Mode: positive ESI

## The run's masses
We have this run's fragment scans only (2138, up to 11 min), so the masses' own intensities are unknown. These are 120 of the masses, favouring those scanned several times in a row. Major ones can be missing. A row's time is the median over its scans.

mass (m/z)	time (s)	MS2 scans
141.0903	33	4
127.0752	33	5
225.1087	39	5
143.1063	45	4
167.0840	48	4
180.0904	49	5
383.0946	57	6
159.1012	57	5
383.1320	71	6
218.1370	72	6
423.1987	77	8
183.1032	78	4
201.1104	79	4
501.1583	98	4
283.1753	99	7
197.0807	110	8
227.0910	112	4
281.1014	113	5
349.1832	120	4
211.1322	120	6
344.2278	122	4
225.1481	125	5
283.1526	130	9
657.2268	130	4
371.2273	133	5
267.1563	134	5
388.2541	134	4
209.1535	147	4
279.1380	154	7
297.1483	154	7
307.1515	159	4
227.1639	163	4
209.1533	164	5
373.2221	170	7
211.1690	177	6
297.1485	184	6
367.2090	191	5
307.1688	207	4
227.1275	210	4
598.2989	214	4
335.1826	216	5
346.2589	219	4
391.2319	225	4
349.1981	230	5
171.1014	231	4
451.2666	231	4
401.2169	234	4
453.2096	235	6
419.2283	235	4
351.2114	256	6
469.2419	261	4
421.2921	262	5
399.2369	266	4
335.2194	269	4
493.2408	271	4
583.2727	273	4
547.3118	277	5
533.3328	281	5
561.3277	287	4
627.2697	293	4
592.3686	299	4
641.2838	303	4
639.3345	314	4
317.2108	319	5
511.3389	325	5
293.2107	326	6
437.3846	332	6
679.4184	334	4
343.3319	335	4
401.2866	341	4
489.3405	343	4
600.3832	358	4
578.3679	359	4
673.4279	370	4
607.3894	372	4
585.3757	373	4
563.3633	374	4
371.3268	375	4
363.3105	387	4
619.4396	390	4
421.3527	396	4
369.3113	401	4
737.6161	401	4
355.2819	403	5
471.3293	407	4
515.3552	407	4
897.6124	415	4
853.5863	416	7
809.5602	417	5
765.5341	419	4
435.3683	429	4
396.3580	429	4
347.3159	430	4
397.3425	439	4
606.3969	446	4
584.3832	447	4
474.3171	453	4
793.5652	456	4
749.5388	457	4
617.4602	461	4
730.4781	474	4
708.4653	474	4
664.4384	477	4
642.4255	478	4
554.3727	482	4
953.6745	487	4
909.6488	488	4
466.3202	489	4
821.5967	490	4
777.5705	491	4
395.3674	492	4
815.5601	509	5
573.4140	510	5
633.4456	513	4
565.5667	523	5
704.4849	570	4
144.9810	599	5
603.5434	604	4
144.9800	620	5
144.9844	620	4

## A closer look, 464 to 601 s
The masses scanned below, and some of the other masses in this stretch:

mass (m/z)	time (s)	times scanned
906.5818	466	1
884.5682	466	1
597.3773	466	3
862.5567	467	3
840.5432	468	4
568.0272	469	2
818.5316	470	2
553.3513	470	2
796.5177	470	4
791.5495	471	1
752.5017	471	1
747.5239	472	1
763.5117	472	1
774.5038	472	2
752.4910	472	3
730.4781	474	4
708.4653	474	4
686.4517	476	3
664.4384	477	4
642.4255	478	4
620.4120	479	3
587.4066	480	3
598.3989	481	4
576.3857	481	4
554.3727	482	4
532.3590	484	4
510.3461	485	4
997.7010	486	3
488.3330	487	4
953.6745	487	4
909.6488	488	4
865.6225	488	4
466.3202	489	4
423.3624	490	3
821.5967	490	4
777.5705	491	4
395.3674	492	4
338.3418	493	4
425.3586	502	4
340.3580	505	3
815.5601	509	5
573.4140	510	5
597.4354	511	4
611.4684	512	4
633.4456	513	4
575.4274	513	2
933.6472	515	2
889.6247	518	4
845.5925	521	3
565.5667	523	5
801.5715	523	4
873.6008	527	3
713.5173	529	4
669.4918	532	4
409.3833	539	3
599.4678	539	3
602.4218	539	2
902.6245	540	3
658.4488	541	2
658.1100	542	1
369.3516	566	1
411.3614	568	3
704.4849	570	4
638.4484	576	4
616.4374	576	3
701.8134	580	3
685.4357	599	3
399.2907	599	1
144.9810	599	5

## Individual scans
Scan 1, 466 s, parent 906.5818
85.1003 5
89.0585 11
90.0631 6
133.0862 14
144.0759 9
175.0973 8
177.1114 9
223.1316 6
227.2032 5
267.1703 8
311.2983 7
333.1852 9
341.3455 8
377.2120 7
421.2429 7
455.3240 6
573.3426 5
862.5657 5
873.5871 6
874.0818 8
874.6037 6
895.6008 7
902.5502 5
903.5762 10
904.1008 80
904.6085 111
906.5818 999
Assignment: Fragments with one fitting formula: 144.0759 C5H10N3O2+, 133.0862 C6H13O3+. Formula: undetermined. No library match.

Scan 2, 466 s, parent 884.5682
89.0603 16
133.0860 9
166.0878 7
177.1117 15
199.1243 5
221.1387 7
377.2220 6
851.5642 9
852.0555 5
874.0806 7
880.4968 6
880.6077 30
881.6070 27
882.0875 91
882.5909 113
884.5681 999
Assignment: Fragments with one fitting formula: 133.0860 C6H13O3+, 89.0603 C4H9O2+. Formula: undetermined. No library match.

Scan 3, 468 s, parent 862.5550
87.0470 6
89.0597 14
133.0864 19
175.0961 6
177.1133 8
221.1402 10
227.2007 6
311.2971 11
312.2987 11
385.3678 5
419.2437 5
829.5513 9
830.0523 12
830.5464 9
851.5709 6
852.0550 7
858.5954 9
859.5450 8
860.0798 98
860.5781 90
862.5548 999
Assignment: Fragments with one fitting formula: 133.0864 C6H13O3+, 89.0597 C4H9O2+. Formula: undetermined. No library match.

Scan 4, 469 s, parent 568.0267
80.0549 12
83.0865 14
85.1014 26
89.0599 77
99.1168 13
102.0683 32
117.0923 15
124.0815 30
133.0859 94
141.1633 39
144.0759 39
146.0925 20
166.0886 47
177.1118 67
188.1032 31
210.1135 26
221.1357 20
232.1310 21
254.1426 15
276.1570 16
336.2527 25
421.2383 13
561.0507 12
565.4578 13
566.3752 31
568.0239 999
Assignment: Fragments with one fitting formula: 144.0759 C5H10N3O2+, 141.1633 C10H21+, 133.0859 C6H13O3+, 99.1168 C7H15+, 89.0599 C4H9O2+, 85.1014 C6H13+. Formula: undetermined. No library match.

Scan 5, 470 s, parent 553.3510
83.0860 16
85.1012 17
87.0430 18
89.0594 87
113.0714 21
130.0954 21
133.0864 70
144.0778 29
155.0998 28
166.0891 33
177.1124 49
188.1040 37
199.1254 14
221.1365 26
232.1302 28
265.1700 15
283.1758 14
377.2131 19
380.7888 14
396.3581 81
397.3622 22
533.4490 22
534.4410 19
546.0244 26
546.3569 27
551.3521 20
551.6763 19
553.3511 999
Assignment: Tentative composition C32H50NaO6+. A better scan would help confirm this.

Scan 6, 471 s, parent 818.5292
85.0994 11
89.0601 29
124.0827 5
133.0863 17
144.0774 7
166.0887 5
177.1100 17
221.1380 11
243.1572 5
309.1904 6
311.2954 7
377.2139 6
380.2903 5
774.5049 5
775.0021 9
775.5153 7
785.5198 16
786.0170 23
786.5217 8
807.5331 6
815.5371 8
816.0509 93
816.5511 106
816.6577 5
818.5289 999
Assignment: Tentative composition C46H77NO9P+. A better scan would help confirm this.

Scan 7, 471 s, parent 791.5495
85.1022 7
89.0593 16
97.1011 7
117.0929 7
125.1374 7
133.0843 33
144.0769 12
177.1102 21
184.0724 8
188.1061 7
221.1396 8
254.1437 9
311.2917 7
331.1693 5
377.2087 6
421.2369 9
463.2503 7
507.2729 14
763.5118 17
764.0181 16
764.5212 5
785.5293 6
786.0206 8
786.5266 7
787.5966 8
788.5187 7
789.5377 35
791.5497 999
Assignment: Ion formula C40H80NaO13+; adduct and structure open. This ion alone may not settle the call.

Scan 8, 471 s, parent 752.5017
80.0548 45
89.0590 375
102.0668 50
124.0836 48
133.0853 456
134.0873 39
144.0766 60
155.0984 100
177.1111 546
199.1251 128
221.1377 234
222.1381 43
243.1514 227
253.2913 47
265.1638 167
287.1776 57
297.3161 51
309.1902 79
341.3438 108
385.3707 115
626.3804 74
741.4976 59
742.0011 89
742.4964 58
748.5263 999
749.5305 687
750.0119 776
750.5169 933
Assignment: Fragments with one fitting formula: 144.0766 C5H10N3O2+, 89.0590 C4H9O2+. Formula: undetermined. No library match.

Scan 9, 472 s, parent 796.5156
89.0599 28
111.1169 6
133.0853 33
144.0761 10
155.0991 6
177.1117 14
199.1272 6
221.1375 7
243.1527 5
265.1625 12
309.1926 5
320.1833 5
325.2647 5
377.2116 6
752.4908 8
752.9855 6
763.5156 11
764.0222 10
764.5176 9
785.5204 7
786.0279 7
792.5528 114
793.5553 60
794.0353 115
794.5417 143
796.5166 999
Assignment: Fragments with one fitting formula: 144.0761 C5H10N3O2+, 89.0599 C4H9O2+. Formula: undetermined. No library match.

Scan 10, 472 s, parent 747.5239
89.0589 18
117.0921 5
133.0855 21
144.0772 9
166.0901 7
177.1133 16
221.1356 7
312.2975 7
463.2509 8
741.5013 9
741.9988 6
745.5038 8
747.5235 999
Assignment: [M+Na]+ of C38H76O12; a weak lead is CCCCCCCCCCCCCCCCCC(=O)OCCOCCOCCOCCOCCOCCOCCOCCOCCOCCO or something close to it.

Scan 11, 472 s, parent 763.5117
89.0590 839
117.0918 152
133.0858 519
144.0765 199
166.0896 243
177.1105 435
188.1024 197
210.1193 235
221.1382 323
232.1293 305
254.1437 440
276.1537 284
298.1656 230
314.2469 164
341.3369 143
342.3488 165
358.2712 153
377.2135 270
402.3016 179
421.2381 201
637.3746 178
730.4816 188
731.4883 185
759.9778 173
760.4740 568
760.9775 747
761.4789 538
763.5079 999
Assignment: Fragments with one fitting formula: 144.0765 C5H10N3O2+, 133.0858 C6H13O3+, 89.0590 C4H9O2+. Formula: undetermined. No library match.

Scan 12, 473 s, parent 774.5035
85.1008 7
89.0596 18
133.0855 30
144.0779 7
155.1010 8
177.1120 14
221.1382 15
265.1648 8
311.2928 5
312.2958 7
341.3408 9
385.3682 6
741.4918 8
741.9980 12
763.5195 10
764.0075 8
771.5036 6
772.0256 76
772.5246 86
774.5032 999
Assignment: Fragments with one fitting formula: 133.0855 C6H13O3+, 89.0596 C4H9O2+, 85.1008 C6H13+. Formula: undetermined. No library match.

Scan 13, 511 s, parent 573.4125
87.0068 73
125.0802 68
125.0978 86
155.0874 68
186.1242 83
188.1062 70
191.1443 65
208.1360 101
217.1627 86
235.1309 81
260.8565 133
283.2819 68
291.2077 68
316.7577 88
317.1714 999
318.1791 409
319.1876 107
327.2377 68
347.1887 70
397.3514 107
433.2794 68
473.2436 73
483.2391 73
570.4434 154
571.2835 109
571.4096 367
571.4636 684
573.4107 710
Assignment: Tentative composition C33H58NaO6+.

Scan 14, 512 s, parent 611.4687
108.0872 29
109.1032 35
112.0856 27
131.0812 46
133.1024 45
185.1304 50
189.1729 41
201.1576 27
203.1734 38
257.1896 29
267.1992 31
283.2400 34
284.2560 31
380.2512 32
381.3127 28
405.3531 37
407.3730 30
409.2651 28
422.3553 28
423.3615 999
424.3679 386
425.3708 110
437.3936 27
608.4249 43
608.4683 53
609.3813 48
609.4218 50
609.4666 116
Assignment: Likely formula C39H62O5 ([M+H]+, ion C39H63O5+). A better scan would help confirm this. Estimated probability 0.81.
Fragment ions: 423.3615 = C30H47O+ (C9H16O4 lost)

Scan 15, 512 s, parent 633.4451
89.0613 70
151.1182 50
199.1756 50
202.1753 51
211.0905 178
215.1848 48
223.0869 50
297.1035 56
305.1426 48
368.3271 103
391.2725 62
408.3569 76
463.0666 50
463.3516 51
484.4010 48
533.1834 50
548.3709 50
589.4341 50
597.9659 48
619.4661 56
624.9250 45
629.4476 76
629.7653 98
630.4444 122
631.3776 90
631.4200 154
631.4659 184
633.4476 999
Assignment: Tentative composition C39H62NaO5+. This ion alone may not settle the call.

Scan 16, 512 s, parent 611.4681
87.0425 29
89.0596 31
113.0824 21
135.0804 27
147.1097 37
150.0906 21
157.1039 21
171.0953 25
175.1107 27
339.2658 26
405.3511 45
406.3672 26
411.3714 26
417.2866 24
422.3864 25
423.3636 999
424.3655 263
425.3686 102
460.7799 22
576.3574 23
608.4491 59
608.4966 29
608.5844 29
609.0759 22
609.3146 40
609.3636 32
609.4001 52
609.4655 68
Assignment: Tentative composition C39H63O5+. A better scan would help confirm this.

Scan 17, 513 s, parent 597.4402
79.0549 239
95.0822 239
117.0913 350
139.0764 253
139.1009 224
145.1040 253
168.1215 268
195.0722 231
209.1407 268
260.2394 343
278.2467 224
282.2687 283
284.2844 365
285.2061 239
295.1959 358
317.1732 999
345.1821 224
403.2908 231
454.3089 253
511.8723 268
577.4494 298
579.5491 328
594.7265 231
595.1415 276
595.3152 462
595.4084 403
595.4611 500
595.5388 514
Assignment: Fragments with one fitting formula: 117.0913 C6H13O2+. Formula: undetermined. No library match.

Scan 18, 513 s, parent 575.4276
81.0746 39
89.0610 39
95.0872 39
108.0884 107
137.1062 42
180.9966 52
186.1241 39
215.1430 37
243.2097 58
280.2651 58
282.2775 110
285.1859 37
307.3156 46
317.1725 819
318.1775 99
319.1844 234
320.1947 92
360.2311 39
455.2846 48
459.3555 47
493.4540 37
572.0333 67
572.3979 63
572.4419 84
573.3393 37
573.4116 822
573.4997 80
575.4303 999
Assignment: Tentative composition C35H59O6+. A better scan would help confirm this.

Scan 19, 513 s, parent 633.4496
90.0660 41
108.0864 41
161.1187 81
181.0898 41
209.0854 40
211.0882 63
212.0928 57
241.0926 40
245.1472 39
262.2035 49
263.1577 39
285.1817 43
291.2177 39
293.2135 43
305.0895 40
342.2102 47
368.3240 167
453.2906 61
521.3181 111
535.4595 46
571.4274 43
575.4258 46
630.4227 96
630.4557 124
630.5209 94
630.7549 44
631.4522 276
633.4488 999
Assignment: Tentative composition C39H62NaO5+. This ion alone may not settle the call.

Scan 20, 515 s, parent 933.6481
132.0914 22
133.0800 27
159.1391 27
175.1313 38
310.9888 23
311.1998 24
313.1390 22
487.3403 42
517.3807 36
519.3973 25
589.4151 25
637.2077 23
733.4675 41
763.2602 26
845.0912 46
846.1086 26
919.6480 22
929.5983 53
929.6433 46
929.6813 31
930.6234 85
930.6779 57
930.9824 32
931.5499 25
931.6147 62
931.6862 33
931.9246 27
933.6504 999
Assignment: Tentative composition C48H94NaO15+. This ion alone may not settle the call.

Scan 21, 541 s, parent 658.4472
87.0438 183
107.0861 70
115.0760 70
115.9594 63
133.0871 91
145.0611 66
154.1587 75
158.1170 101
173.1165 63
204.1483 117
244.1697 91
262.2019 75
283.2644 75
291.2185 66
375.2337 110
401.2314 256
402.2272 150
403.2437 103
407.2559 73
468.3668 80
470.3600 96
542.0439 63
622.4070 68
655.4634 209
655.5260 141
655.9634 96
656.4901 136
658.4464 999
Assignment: Fragments with one fitting formula: 154.1587 C10H20N+, 107.0861 C8H11+, 87.0438 C4H7O2+. Formula: undetermined. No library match.

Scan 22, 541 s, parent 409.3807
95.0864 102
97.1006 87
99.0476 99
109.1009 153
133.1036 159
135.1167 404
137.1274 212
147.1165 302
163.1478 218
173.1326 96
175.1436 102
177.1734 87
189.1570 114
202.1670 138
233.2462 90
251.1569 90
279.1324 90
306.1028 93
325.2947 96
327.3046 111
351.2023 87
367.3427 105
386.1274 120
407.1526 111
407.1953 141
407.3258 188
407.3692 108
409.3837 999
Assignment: Tentative composition C30H49+. A better scan would help confirm this.

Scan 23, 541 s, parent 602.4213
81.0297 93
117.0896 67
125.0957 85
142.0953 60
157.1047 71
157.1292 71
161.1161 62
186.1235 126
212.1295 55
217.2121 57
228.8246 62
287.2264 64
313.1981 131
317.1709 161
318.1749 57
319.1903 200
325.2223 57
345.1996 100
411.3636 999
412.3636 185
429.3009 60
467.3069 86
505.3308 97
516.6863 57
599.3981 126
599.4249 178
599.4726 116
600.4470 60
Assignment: Fragments with one fitting formula: 125.0957 C8H13O+. Formula: undetermined. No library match.

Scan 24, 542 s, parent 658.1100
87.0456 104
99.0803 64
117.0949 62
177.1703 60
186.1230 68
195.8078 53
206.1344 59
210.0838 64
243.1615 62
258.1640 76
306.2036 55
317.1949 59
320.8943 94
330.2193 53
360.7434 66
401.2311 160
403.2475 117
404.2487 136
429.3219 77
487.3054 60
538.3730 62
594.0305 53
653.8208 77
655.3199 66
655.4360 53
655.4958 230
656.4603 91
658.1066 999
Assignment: Fragments with one fitting formula: 99.0803 C6H11O+. Formula: undetermined. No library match.

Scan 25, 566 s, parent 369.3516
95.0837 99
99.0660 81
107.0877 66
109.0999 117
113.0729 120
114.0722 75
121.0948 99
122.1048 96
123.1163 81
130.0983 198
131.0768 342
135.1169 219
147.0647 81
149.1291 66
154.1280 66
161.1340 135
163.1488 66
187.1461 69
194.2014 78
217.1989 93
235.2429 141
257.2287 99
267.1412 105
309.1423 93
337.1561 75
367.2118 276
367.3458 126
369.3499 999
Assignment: Ion formula C27H45+; adduct and structure open. A better scan would help confirm this.

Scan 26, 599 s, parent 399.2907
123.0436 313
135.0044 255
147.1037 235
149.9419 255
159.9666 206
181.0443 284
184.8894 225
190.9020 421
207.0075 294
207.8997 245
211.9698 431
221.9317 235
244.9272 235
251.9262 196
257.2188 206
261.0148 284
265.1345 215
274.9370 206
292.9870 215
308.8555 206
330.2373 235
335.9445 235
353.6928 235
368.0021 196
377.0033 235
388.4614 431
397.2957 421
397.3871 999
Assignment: Fragments with one fitting formula: 123.0436 C7H7O2+. Formula: undetermined. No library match.

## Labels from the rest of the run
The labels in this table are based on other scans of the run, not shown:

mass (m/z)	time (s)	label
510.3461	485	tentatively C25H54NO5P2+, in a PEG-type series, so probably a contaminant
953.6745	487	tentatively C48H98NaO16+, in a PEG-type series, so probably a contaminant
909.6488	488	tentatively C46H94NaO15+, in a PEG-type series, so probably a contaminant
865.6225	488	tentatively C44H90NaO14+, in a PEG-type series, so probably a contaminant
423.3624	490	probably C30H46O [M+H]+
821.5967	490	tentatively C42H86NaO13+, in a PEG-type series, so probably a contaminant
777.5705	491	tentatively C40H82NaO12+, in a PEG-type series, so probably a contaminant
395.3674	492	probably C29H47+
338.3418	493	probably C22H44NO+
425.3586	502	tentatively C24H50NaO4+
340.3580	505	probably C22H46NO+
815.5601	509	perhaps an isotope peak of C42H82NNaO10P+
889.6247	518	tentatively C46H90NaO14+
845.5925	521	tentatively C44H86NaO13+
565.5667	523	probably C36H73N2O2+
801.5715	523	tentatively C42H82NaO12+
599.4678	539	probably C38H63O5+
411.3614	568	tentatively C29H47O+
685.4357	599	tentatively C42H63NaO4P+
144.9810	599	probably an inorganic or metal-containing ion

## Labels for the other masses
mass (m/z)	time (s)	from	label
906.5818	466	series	likely a PEG-type polymer or detergent, in a series 44.026 Da apart in neutral mass
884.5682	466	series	likely a PEG-type polymer or detergent, in a series 44.026 Da apart in neutral mass
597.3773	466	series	likely a PEG-type polymer or detergent, in a series 44.026 Da apart in neutral mass
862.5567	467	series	likely a PEG-type polymer or detergent, in a series 44.026 Da apart in neutral mass
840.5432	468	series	likely a PEG-type polymer or detergent, in a series 44.026 Da apart in neutral mass
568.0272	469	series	likely a PEG-type polymer or detergent, in a series 44.026 Da apart in neutral mass
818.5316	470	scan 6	tentatively C46H77NO9P+, in a PEG-type series, so probably a contaminant
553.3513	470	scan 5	tentatively C32H50NaO6+, in a PEG-type series, so probably a contaminant
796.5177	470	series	likely a PEG-type polymer or detergent, in a series 44.026 Da apart in neutral mass
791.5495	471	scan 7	probably C40H80NaO13+
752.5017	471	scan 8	not assigned
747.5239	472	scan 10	tentatively CCCCCCCCCCCCCCCCCC(=O)OCCOCCOCCOCCOCCOCCOCCOCCOCCOCCO or an isomer, C38H76O12 [M+Na]+, usually a lab contaminant
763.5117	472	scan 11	not assigned
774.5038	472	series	likely a PEG-type polymer or detergent, in a series 44.026 Da apart in neutral mass
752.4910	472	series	likely a PEG-type polymer or detergent, in a series 44.026 Da apart in neutral mass
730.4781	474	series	likely a PEG-type polymer or detergent, in a series 44.026 Da apart in neutral mass
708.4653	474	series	likely a PEG-type polymer or detergent, in a series 44.026 Da apart in neutral mass
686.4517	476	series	likely a PEG-type polymer or detergent, in a series 44.026 Da apart in neutral mass
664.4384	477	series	likely a PEG-type polymer or detergent, in a series 44.026 Da apart in neutral mass
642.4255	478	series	likely a PEG-type polymer or detergent, in a series 44.026 Da apart in neutral mass
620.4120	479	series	likely a PEG-type polymer or detergent, in a series 44.026 Da apart in neutral mass
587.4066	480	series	likely a PEG-type polymer or detergent, in a series 44.026 Da apart in neutral mass
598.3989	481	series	likely a PEG-type polymer or detergent, in a series 44.026 Da apart in neutral mass
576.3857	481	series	likely a PEG-type polymer or detergent, in a series 44.026 Da apart in neutral mass
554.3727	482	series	likely a PEG-type polymer or detergent, in a series 44.026 Da apart in neutral mass
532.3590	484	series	likely a PEG-type polymer or detergent, in a series 44.026 Da apart in neutral mass
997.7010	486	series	likely a PEG-type polymer or detergent, in a series 44.026 Da apart in neutral mass
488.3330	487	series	likely a PEG-type polymer or detergent, in a series 44.026 Da apart in neutral mass
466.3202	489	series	likely a PEG-type polymer or detergent, in a series 44.026 Da apart in neutral mass
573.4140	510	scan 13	tentatively C33H58NaO6+
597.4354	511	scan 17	not assigned
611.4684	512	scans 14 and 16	probably C39H62O5 [M+H]+
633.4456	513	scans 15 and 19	tentatively C39H62NaO5+
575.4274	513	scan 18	tentatively C35H59O6+
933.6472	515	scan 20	tentatively C48H94NaO15+
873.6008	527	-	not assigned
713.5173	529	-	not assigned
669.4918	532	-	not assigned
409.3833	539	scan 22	tentatively C30H49+
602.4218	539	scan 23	not assigned
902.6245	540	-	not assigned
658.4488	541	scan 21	not assigned
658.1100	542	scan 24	not assigned
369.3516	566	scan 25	probably C27H45+
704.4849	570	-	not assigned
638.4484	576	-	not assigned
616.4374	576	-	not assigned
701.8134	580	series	likely a PEG-type polymer or detergent, in a series 44.026 Da apart in neutral mass
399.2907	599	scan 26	not assigned